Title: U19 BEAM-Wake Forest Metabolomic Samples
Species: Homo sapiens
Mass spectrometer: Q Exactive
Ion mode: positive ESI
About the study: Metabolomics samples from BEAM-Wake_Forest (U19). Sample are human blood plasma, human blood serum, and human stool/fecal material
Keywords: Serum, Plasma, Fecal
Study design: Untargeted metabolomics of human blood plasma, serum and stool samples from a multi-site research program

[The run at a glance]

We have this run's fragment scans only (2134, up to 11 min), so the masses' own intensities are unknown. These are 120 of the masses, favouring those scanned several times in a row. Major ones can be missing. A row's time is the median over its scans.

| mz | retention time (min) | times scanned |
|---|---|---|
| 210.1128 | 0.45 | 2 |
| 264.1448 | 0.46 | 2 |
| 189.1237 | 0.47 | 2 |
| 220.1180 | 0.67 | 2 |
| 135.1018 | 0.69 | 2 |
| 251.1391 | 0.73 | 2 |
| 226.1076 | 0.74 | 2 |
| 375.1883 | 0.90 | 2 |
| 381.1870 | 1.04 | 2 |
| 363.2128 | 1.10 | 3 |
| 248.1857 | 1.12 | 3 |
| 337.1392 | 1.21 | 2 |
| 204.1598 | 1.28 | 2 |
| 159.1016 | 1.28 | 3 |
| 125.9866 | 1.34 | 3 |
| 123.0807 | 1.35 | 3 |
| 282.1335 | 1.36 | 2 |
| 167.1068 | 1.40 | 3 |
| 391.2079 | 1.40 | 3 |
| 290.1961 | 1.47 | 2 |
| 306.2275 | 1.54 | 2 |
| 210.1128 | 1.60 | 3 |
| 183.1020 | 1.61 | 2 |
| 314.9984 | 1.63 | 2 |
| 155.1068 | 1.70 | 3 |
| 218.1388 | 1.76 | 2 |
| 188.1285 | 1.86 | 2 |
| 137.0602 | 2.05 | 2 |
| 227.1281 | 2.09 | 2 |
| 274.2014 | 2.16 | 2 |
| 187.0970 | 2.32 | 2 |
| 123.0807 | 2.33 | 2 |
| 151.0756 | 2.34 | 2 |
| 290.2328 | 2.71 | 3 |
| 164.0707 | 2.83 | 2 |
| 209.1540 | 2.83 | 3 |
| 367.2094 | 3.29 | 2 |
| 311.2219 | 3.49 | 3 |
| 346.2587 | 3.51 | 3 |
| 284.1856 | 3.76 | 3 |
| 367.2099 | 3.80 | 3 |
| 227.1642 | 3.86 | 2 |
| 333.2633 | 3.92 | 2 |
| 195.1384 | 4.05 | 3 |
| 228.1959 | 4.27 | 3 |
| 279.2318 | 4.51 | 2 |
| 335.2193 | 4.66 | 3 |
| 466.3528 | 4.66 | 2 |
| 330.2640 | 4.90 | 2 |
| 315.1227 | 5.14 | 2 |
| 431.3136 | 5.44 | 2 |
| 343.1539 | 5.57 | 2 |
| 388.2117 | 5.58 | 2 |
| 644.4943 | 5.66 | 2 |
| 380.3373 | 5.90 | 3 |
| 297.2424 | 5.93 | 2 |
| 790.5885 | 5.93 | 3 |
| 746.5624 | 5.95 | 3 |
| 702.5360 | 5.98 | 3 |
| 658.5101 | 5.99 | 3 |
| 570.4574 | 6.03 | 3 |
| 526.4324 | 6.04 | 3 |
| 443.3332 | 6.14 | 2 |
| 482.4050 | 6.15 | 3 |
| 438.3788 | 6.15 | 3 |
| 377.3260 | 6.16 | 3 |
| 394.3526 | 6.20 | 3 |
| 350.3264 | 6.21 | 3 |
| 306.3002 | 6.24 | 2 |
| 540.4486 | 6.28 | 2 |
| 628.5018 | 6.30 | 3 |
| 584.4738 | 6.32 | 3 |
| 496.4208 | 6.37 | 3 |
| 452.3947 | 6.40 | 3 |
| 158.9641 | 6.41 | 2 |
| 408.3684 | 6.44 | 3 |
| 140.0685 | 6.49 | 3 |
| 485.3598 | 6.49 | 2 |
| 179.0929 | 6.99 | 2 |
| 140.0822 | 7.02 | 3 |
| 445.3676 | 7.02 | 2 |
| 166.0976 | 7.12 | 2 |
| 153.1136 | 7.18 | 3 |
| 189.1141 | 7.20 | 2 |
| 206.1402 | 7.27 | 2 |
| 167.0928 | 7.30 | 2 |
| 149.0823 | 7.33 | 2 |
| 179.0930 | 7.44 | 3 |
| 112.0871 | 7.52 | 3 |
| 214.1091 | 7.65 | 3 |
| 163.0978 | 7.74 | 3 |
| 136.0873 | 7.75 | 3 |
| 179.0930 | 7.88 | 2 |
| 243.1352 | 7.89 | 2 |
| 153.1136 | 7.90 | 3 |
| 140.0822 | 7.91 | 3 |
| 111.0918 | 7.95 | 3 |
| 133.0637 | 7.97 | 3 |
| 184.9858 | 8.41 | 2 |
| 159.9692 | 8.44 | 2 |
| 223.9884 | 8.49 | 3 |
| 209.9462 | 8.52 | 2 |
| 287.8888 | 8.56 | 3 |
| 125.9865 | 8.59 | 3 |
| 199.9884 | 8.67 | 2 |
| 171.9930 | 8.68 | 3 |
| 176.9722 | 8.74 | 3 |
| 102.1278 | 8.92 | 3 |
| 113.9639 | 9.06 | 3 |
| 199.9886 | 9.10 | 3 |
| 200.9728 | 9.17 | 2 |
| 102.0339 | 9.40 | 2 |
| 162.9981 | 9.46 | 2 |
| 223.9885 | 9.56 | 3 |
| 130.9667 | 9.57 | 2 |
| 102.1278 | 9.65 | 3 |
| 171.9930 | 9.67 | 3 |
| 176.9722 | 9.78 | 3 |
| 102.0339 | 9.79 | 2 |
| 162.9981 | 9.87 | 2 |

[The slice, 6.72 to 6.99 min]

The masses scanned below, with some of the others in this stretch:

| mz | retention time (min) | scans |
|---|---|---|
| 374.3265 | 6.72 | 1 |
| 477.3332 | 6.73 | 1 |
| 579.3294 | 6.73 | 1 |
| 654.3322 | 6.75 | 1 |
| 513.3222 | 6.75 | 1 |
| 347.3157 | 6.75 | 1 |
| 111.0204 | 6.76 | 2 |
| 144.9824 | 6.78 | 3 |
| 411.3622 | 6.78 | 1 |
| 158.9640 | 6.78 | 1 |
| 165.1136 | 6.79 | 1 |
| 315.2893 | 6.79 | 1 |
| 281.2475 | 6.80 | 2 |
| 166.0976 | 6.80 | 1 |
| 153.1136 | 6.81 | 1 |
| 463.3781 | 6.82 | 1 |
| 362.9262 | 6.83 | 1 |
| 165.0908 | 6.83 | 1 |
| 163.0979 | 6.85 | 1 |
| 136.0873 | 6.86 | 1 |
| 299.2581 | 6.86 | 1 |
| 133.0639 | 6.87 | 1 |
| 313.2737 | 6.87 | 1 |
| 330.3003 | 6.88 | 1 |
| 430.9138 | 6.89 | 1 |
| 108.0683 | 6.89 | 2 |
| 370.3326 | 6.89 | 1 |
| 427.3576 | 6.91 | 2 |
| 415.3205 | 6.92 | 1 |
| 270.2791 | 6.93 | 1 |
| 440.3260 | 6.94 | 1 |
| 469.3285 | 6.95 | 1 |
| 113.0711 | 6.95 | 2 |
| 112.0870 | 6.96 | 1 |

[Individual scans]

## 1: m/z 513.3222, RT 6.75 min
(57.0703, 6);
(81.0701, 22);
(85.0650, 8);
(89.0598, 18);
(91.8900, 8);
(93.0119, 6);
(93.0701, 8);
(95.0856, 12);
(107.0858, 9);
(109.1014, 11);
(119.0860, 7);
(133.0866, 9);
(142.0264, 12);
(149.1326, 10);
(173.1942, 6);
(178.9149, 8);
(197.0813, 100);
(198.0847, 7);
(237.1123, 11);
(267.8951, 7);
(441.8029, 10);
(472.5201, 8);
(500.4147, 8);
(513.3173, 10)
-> Likely formula C31H44O6 ([M+H]+, ion C31H45O6+).
Assigned peaks: m/z 513.3173 precursor; m/z 237.1123 C13H17O4+; m/z 197.0813 C10H13O4+; m/z 149.1326 C11H17+; m/z 142.0264 C6H6O4+•; m/z 119.0860 C9H11+; m/z 109.1014 C8H13+; m/z 107.0858 C8H11+; m/z 95.0856 C7H11+; m/z 93.0701 C7H9+; m/z 85.0650 C5H9O+; m/z 81.0701 C6H9+; m/z 57.0703 C4H9+

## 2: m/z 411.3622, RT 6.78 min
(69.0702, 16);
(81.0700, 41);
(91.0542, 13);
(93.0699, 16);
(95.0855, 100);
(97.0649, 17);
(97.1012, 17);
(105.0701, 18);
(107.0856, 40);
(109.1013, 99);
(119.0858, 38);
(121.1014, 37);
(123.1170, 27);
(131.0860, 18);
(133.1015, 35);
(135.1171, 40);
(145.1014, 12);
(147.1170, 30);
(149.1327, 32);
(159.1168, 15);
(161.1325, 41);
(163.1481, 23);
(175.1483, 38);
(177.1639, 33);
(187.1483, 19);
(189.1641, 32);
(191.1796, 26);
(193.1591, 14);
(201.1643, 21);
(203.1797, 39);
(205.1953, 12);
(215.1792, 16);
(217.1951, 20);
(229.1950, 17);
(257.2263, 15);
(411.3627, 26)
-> Composition C29H47O+; not identified further.
Assigned peaks: m/z 411.3627 precursor; m/z 257.2263 C19H29+; m/z 229.1950 C17H25+; m/z 217.1951 C16H25+; m/z 215.1792 C16H23+; m/z 205.1953 C15H25+; m/z 203.1797 C15H23+; m/z 201.1643 C15H21+; m/z 193.1591 C13H21O+; m/z 191.1796 C14H23+; m/z 189.1641 C14H21+; m/z 187.1483 C14H19+; m/z 177.1639 C13H21+; m/z 175.1483 C13H19+; m/z 163.1481 C12H19+; m/z 161.1325 C12H17+; m/z 159.1168 C12H15+; m/z 149.1327 C11H17+; m/z 147.1170 C11H15+; m/z 145.1014 C11H13+; m/z 135.1171 C10H15+; m/z 133.1015 C10H13+; m/z 131.0860 C10H11+; m/z 123.1170 C9H15+; m/z 121.1014 C9H13+; m/z 119.0858 C9H11+; m/z 109.1013 C8H13+; m/z 107.0856 C8H11+; m/z 105.0701 C8H9+; m/z 97.1012 C7H13+; m/z 97.0649 C6H9O+; m/z 95.0855 C7H11+; m/z 93.0699 C7H9+; m/z 91.0542 C7H7+; m/z 81.0700 C6H9+; m/z 69.0702 C5H9+

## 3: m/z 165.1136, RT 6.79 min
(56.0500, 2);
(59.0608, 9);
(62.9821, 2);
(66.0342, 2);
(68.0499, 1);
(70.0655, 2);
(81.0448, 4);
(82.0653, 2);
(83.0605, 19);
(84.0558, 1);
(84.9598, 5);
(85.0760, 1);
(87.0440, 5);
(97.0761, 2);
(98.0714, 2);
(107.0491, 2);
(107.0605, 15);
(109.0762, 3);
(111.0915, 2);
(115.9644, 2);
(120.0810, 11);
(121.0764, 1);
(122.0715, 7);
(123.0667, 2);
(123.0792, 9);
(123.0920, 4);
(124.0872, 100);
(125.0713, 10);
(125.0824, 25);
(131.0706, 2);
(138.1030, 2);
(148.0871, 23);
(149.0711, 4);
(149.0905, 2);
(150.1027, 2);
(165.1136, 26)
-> Composition C8H13N4+; not identified further.
Assigned peaks: m/z 165.1136 precursor; m/z 148.0871 C8H10N3+ (NH3 lost); m/z 125.0824 C5H9N4+ (C3H4 lost); m/z 124.0872 C6H10N3+ (C2H3N lost); m/z 123.0920 C7H11N2+ (CH2N2 lost); m/z 122.0715 C6H8N3+ (C2H5N lost); m/z 107.0605 C6H7N2+ (C2H6N2 lost); m/z 83.0605 C4H7N2+ (C4H6N2 lost); m/z 59.0608 C2H7N2+

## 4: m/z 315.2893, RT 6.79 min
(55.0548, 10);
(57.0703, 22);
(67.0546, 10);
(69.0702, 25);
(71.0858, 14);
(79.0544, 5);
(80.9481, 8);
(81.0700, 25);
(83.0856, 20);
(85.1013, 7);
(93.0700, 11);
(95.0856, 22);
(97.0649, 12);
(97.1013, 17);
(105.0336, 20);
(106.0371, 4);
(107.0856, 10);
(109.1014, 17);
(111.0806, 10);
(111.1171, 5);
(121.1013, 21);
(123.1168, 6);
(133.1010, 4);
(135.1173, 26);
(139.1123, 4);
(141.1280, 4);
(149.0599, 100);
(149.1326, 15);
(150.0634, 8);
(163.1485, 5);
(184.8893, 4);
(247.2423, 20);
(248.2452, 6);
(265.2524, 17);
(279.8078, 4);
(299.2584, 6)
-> Likely formula C19H38O3 ([M+H]+, ion C19H39O3+). Likely class: Fatty Acyls.
Chance of each structure for C19H38O3 [M+H]+: methyl 8-hydroxyoctadecanoate, CCCCCCCCCCC(O)CCCCCCC(=O)OC (0.06); methyl (9R)-9-hydroxyoctadecanoate, CCCCCCCCCC(O)CCCCCCCC(=O)OC (0.04); methyl 13-hydroxyoctadecanoate, CCCCCC(O)CCCCCCCCCCCC(=O)OC (0.03); Octadecanoic acid, 7-hydroxy-, methyl ester, CCCCCCCCCCCC(O)CCCCCC(=O)OC (0.03); other (0.84)
Assigned peaks: m/z 299.2584 C18H35O3+ (CH4 lost); m/z 265.2524 C18H33O+; m/z 247.2423 C18H31+; m/z 163.1485 C12H19+; m/z 149.1326 C11H17+; m/z 141.1280 C9H17O+; m/z 139.1123 C9H15O+; m/z 135.1173 C10H15+; m/z 133.1010 C10H13+; m/z 123.1168 C9H15+; m/z 121.1013 C9H13+; m/z 111.1171 C8H15+; m/z 111.0806 C7H11O+; m/z 109.1014 C8H13+; m/z 107.0856 C8H11+; m/z 97.1013 C7H13+; m/z 97.0649 C6H9O+; m/z 95.0856 C7H11+; m/z 93.0700 C7H9+; m/z 85.1013 C6H13+; m/z 83.0856 C6H11+; m/z 81.0700 C6H9+; m/z 79.0544 C6H7+; m/z 71.0858 C5H11+; m/z 69.0702 C5H9+; m/z 67.0546 C5H7+; m/z 57.0703 C4H9+; m/z 55.0548 C4H7+

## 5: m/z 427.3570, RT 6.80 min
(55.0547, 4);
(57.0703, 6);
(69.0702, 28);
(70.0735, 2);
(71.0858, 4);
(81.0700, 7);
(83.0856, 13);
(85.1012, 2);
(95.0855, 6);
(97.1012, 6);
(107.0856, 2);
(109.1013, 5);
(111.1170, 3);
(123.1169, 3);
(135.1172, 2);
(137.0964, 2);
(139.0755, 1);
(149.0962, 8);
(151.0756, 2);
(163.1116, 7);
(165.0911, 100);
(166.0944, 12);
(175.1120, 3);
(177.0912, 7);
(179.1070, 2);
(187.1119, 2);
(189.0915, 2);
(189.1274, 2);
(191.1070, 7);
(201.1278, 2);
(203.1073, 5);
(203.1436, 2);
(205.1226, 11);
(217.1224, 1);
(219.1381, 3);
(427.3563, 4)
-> Composition C29H47O2+; not identified further. Likely class: Prenol lipids.
Assigned peaks: m/z 427.3563 precursor; m/z 205.1226 C13H17O2+; m/z 203.1073 C13H15O2+; m/z 191.1070 C12H15O2+; m/z 177.0912 C11H13O2+; m/z 165.0911 C10H13O2+; m/z 163.1116 C11H15O+; m/z 149.0962 C10H13O+; m/z 109.1013 C8H13+; m/z 97.1012 C7H13+; m/z 95.0855 C7H11+; m/z 83.0856 C6H11+; m/z 81.0700 C6H9+; m/z 69.0702 C5H9+; m/z 57.0703 C4H9+

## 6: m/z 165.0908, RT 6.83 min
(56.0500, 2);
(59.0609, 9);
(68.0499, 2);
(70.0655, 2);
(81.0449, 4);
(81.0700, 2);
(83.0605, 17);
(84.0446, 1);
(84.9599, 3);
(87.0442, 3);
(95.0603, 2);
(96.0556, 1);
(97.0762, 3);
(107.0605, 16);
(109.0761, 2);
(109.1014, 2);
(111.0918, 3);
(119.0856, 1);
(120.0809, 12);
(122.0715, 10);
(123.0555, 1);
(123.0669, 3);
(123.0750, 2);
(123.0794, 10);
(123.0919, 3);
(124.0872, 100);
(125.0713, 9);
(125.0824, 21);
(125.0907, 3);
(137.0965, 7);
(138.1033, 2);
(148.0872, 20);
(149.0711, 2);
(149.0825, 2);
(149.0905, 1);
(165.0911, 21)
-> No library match. No confident formula. Mass differences fit C2H2O to 123.0794. By mass alone: 148.0872 C8H10N3+, 137.0965 C9H13O+, 125.0713 C6H9N2O+, 124.0872 C6H10N3+, 122.0715 C6H8N3+, 120.0809 C8H10N+, 107.0605 C6H7N2+, 59.0609 C2H7N2+.

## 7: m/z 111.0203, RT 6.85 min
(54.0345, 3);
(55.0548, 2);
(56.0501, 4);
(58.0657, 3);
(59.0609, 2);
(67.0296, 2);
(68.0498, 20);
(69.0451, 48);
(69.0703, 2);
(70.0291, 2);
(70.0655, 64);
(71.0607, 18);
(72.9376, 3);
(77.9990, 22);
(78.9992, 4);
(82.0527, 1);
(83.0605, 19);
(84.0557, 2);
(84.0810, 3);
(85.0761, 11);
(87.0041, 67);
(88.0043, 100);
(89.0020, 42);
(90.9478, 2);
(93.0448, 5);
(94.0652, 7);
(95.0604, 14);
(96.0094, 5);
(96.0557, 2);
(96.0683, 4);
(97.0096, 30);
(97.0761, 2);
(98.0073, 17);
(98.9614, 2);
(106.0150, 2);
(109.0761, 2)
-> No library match. No confident formula.

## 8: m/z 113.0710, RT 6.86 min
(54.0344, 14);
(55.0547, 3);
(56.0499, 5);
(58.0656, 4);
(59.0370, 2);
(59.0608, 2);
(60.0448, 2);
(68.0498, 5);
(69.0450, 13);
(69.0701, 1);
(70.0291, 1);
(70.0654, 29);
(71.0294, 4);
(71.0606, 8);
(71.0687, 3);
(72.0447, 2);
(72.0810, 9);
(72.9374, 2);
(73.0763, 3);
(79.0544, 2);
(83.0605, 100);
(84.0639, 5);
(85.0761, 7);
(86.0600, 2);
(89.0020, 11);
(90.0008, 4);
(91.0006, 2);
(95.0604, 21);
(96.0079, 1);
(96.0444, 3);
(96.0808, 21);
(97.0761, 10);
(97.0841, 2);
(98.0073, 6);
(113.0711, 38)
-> Likely formula C5H8N2O ([M+H]+, ion C5H9N2O+).
Assigned peaks: m/z 113.0711 precursor; m/z 95.0604 C5H7N2+ (H2O lost); m/z 85.0761 C4H9N2+ (CO lost); m/z 83.0605 C4H7N2+ (CH2O lost); m/z 71.0606 C3H7N2+ (C2H2O lost); m/z 70.0654 C4H8N+ (HNCO lost); m/z 69.0450 C3H5N2+ (C2H4O lost); m/z 68.0498 C4H6N+ (CH3NO lost); m/z 58.0656 C3H8N+ (C2HNO lost); m/z 56.0499 C3H6N+ (C2H3NO lost); m/z 54.0344 C3H4N+ (C2H5NO lost)

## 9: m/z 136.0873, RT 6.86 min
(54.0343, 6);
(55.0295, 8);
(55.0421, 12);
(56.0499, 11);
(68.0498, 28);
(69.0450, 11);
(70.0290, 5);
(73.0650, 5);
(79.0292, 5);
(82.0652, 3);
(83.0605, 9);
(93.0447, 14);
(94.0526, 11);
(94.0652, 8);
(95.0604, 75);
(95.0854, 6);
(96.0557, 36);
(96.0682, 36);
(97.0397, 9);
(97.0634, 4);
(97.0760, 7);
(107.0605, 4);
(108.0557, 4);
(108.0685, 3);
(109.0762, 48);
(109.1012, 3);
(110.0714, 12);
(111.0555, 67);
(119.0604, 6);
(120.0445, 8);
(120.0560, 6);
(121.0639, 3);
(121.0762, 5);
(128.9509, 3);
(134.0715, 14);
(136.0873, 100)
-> Composition C7H10N3+; not identified further.
Assigned peaks: m/z 136.0873 precursor; m/z 120.0560 C6H6N3+ (CH4 lost); m/z 119.0604 C7H7N2+ (NH3 lost); m/z 110.0714 C5H8N3+ (C2H2 lost); m/z 109.0762 C6H9N2+ (HCN lost); m/z 108.0557 C5H6N3+ (C2H4 lost); m/z 107.0605 C6H7N2+ (CH3N lost); m/z 97.0760 C5H9N2+ (C2HN lost); m/z 96.0557 C4H6N3+ (C3H4 lost); m/z 95.0604 C5H7N2+ (C2H3N lost); m/z 94.0652 C6H8N+ (CH2N2 lost); m/z 94.0526 C5H6N2+•; m/z 93.0447 C5H5N2+ (C2H5N lost); m/z 83.0605 C4H7N2+ (C3H3N lost); m/z 82.0652 C5H8N+ (C2H2N2 lost); m/z 79.0292 C4H3N2+ (C3H7N lost); m/z 69.0450 C3H5N2+ (C4H5N lost); m/z 68.0498 C4H6N+ (C3H4N2 lost); m/z 56.0499 C3H6N+ (C4H4N2 lost); m/z 55.0295 C2H3N2+ (C5H7N lost); m/z 54.0343 C3H4N+ (C4H6N2 lost)

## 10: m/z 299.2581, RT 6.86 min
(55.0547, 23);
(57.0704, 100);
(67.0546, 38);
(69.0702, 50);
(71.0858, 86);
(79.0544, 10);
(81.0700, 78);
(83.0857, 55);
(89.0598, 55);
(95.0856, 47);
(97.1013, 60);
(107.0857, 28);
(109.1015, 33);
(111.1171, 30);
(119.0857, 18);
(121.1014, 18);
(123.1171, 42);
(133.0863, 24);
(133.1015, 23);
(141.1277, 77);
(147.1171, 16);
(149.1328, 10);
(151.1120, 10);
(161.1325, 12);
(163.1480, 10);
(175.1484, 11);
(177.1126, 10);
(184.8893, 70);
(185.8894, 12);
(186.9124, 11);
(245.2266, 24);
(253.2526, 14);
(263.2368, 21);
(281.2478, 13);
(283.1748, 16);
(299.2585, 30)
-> Likely formula C18H34O3 ([M+H]+, ion C18H35O3+). Likely class: Fatty Acyls.
Assigned peaks: m/z 299.2585 precursor; m/z 281.2478 C18H33O2+ (H2O lost); m/z 263.2368 C18H31O+ (2 H2O lost); m/z 253.2526 C17H33O+ (CH2O2 lost); m/z 245.2266 C18H29+ (3 H2O lost); m/z 163.1480 C12H19+; m/z 161.1325 C12H17+; m/z 151.1120 C10H15O+; m/z 149.1328 C11H17+; m/z 147.1171 C11H15+; m/z 141.1277 C9H17O+; m/z 133.1015 C10H13+; m/z 123.1171 C9H15+; m/z 121.1014 C9H13+; m/z 119.0857 C9H11+; m/z 111.1171 C8H15+; m/z 109.1015 C8H13+; m/z 107.0857 C8H11+; m/z 97.1013 C7H13+; m/z 95.0856 C7H11+; m/z 83.0857 C6H11+; m/z 81.0700 C6H9+; m/z 79.0544 C6H7+; m/z 71.0858 C5H11+; m/z 69.0702 C5H9+; m/z 67.0546 C5H7+; m/z 57.0704 C4H9+; m/z 55.0547 C4H7+

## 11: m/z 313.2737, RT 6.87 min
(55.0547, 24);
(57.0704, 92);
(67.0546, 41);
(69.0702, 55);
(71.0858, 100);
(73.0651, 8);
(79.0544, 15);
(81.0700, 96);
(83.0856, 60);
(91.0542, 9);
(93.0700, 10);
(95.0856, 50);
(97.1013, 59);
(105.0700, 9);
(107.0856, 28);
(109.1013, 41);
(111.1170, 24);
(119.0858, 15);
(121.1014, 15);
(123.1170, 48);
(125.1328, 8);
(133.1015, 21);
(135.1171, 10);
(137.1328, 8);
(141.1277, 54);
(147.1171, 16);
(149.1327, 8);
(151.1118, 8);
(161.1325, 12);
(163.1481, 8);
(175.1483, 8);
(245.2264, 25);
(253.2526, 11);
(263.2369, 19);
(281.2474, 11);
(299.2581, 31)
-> Composition C19H37O3+; not identified further. Likely class: Fatty Acyls.
Assigned peaks: m/z 299.2581 C18H35O3+ (CH2 lost); m/z 281.2474 C18H33O2+ (CH4O lost); m/z 263.2369 C18H31O+; m/z 253.2526 C17H33O+ (C2H4O2 lost); m/z 245.2264 C18H29+; m/z 163.1481 C12H19+; m/z 161.1325 C12H17+; m/z 151.1118 C10H15O+; m/z 149.1327 C11H17+; m/z 147.1171 C11H15+; m/z 141.1277 C9H17O+; m/z 137.1328 C10H17+; m/z 135.1171 C10H15+; m/z 133.1015 C10H13+; m/z 125.1328 C9H17+; m/z 123.1170 C9H15+; m/z 121.1014 C9H13+; m/z 119.0858 C9H11+; m/z 111.1170 C8H15+; m/z 109.1013 C8H13+; m/z 107.0856 C8H11+; m/z 105.0700 C8H9+; m/z 97.1013 C7H13+; m/z 95.0856 C7H11+; m/z 93.0700 C7H9+; m/z 91.0542 C7H7+; m/z 83.0856 C6H11+; m/z 81.0700 C6H9+; m/z 79.0544 C6H7+; m/z 73.0651 C4H9O+; m/z 71.0858 C5H11+; m/z 69.0702 C5H9+; m/z 67.0546 C5H7+; m/z 57.0704 C4H9+; m/z 55.0547 C4H7+

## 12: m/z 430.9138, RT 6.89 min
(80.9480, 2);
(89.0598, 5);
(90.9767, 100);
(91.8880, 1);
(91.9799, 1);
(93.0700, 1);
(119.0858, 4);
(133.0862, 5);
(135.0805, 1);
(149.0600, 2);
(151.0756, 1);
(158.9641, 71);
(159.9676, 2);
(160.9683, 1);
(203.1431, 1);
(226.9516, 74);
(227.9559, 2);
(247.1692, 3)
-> Reads as salt cluster ion.

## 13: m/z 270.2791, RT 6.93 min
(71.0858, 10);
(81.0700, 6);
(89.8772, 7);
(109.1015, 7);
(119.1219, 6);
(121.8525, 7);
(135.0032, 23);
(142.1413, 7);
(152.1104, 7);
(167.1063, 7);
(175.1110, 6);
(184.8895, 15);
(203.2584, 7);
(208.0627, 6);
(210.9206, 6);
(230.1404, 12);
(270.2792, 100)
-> Best ion formula, uncertain: C17H36NO+. A better scan would help confirm this.

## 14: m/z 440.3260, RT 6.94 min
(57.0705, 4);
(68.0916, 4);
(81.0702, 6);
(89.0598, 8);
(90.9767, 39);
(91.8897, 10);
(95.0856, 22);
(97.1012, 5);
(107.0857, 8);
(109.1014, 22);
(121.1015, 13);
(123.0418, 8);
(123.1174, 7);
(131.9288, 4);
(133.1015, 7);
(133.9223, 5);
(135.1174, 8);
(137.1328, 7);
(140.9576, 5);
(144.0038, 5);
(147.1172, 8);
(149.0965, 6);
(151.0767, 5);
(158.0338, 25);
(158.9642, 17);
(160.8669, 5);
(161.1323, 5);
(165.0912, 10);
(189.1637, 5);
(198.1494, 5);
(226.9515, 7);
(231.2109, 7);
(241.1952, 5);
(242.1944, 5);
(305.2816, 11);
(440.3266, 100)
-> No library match. No confident formula. By mass alone: 161.1323 C12H17+, 149.0965 C10H13O+, 147.1172 C11H15+, 137.1328 C10H17+, 135.1174 C10H15+, 133.1015 C10H13+, 123.1174 C9H15+, 121.1015 C9H13+, 109.1014 C8H13+, 107.0857 C8H11+, 97.1012 C7H13+, 95.0856 C7H11+, 89.0598 C4H9O2+, 81.0702 C6H9+, 57.0705 C4H9+. Commonly read as 89.0598 (polyethylene glycol unit), though other structures fit.

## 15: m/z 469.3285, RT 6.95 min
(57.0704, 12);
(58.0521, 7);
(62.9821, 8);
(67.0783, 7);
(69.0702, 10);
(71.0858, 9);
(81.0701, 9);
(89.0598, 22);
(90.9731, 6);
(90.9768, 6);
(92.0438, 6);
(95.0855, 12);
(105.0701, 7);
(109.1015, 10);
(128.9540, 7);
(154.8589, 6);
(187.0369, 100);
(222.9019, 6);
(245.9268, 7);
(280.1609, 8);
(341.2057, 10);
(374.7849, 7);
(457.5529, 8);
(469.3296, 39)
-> Best ion formula, uncertain: C28H46NaO4+.
Assigned peaks: m/z 469.3296 precursor; m/z 187.0369 C9H8NaO3+; m/z 109.1015 C8H13+; m/z 105.0701 C8H9+; m/z 95.0855 C7H11+; m/z 81.0701 C6H9+; m/z 71.0858 C5H11+; m/z 69.0702 C5H9+; m/z 57.0704 C4H9+

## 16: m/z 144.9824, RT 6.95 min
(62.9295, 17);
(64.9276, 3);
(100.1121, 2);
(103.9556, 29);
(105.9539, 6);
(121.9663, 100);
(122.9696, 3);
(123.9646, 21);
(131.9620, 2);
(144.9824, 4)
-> Reads as inorganic or metal-containing ion.

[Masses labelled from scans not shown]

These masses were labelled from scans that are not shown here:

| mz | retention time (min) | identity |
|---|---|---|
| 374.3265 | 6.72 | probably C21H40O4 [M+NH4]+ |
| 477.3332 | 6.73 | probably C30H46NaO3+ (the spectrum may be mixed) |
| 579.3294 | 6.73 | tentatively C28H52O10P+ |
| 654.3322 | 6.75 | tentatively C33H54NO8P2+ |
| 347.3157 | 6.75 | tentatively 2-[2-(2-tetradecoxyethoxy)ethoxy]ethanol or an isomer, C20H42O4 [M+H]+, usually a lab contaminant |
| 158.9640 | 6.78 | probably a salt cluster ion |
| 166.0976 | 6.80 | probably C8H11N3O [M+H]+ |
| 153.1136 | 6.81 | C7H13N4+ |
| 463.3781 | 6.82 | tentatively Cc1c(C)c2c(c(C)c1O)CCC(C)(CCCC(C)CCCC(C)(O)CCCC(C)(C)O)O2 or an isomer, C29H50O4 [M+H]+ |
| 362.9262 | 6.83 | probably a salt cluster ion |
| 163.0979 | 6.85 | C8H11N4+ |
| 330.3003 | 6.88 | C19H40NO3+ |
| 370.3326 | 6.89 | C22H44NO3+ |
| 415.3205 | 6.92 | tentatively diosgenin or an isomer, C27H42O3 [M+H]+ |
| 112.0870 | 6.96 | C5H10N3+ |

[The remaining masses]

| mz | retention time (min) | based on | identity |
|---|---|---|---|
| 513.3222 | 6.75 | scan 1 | probably C31H44O6 [M+H]+ |
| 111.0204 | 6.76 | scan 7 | unassigned |
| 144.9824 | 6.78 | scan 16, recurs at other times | probably an inorganic or metal-containing ion (perhaps background, or a peak's tail) |
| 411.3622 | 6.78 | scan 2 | C29H47O+ |
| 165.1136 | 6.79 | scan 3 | C8H13N4+ |
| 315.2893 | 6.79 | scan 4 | probably C19H38O3 [M+H]+ |
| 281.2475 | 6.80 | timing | probably [M+H-H2O]+ of the molecule that gives 299.2581 (C18H34O3) |
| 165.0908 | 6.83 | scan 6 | unassigned |
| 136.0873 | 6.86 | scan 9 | C7H10N3+ |
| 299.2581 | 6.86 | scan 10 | probably C18H34O3 [M+H]+ |
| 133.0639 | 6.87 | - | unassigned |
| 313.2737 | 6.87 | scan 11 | C19H37O3+ |
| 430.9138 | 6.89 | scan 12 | probably a salt cluster ion |
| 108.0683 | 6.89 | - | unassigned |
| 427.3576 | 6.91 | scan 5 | C29H47O2+ |
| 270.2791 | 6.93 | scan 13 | tentatively C17H36NO+ |
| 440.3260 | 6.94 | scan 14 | unassigned |
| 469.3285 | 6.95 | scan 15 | tentatively C28H46NaO4+ |
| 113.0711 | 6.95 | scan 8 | probably C5H8N2O [M+H]+ |

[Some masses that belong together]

- At 6.86 min, 2 masses probably come from one molecule, C18H34O3: 299.2581 [M+H]+ and 281.2475 [M+H-H2O]+.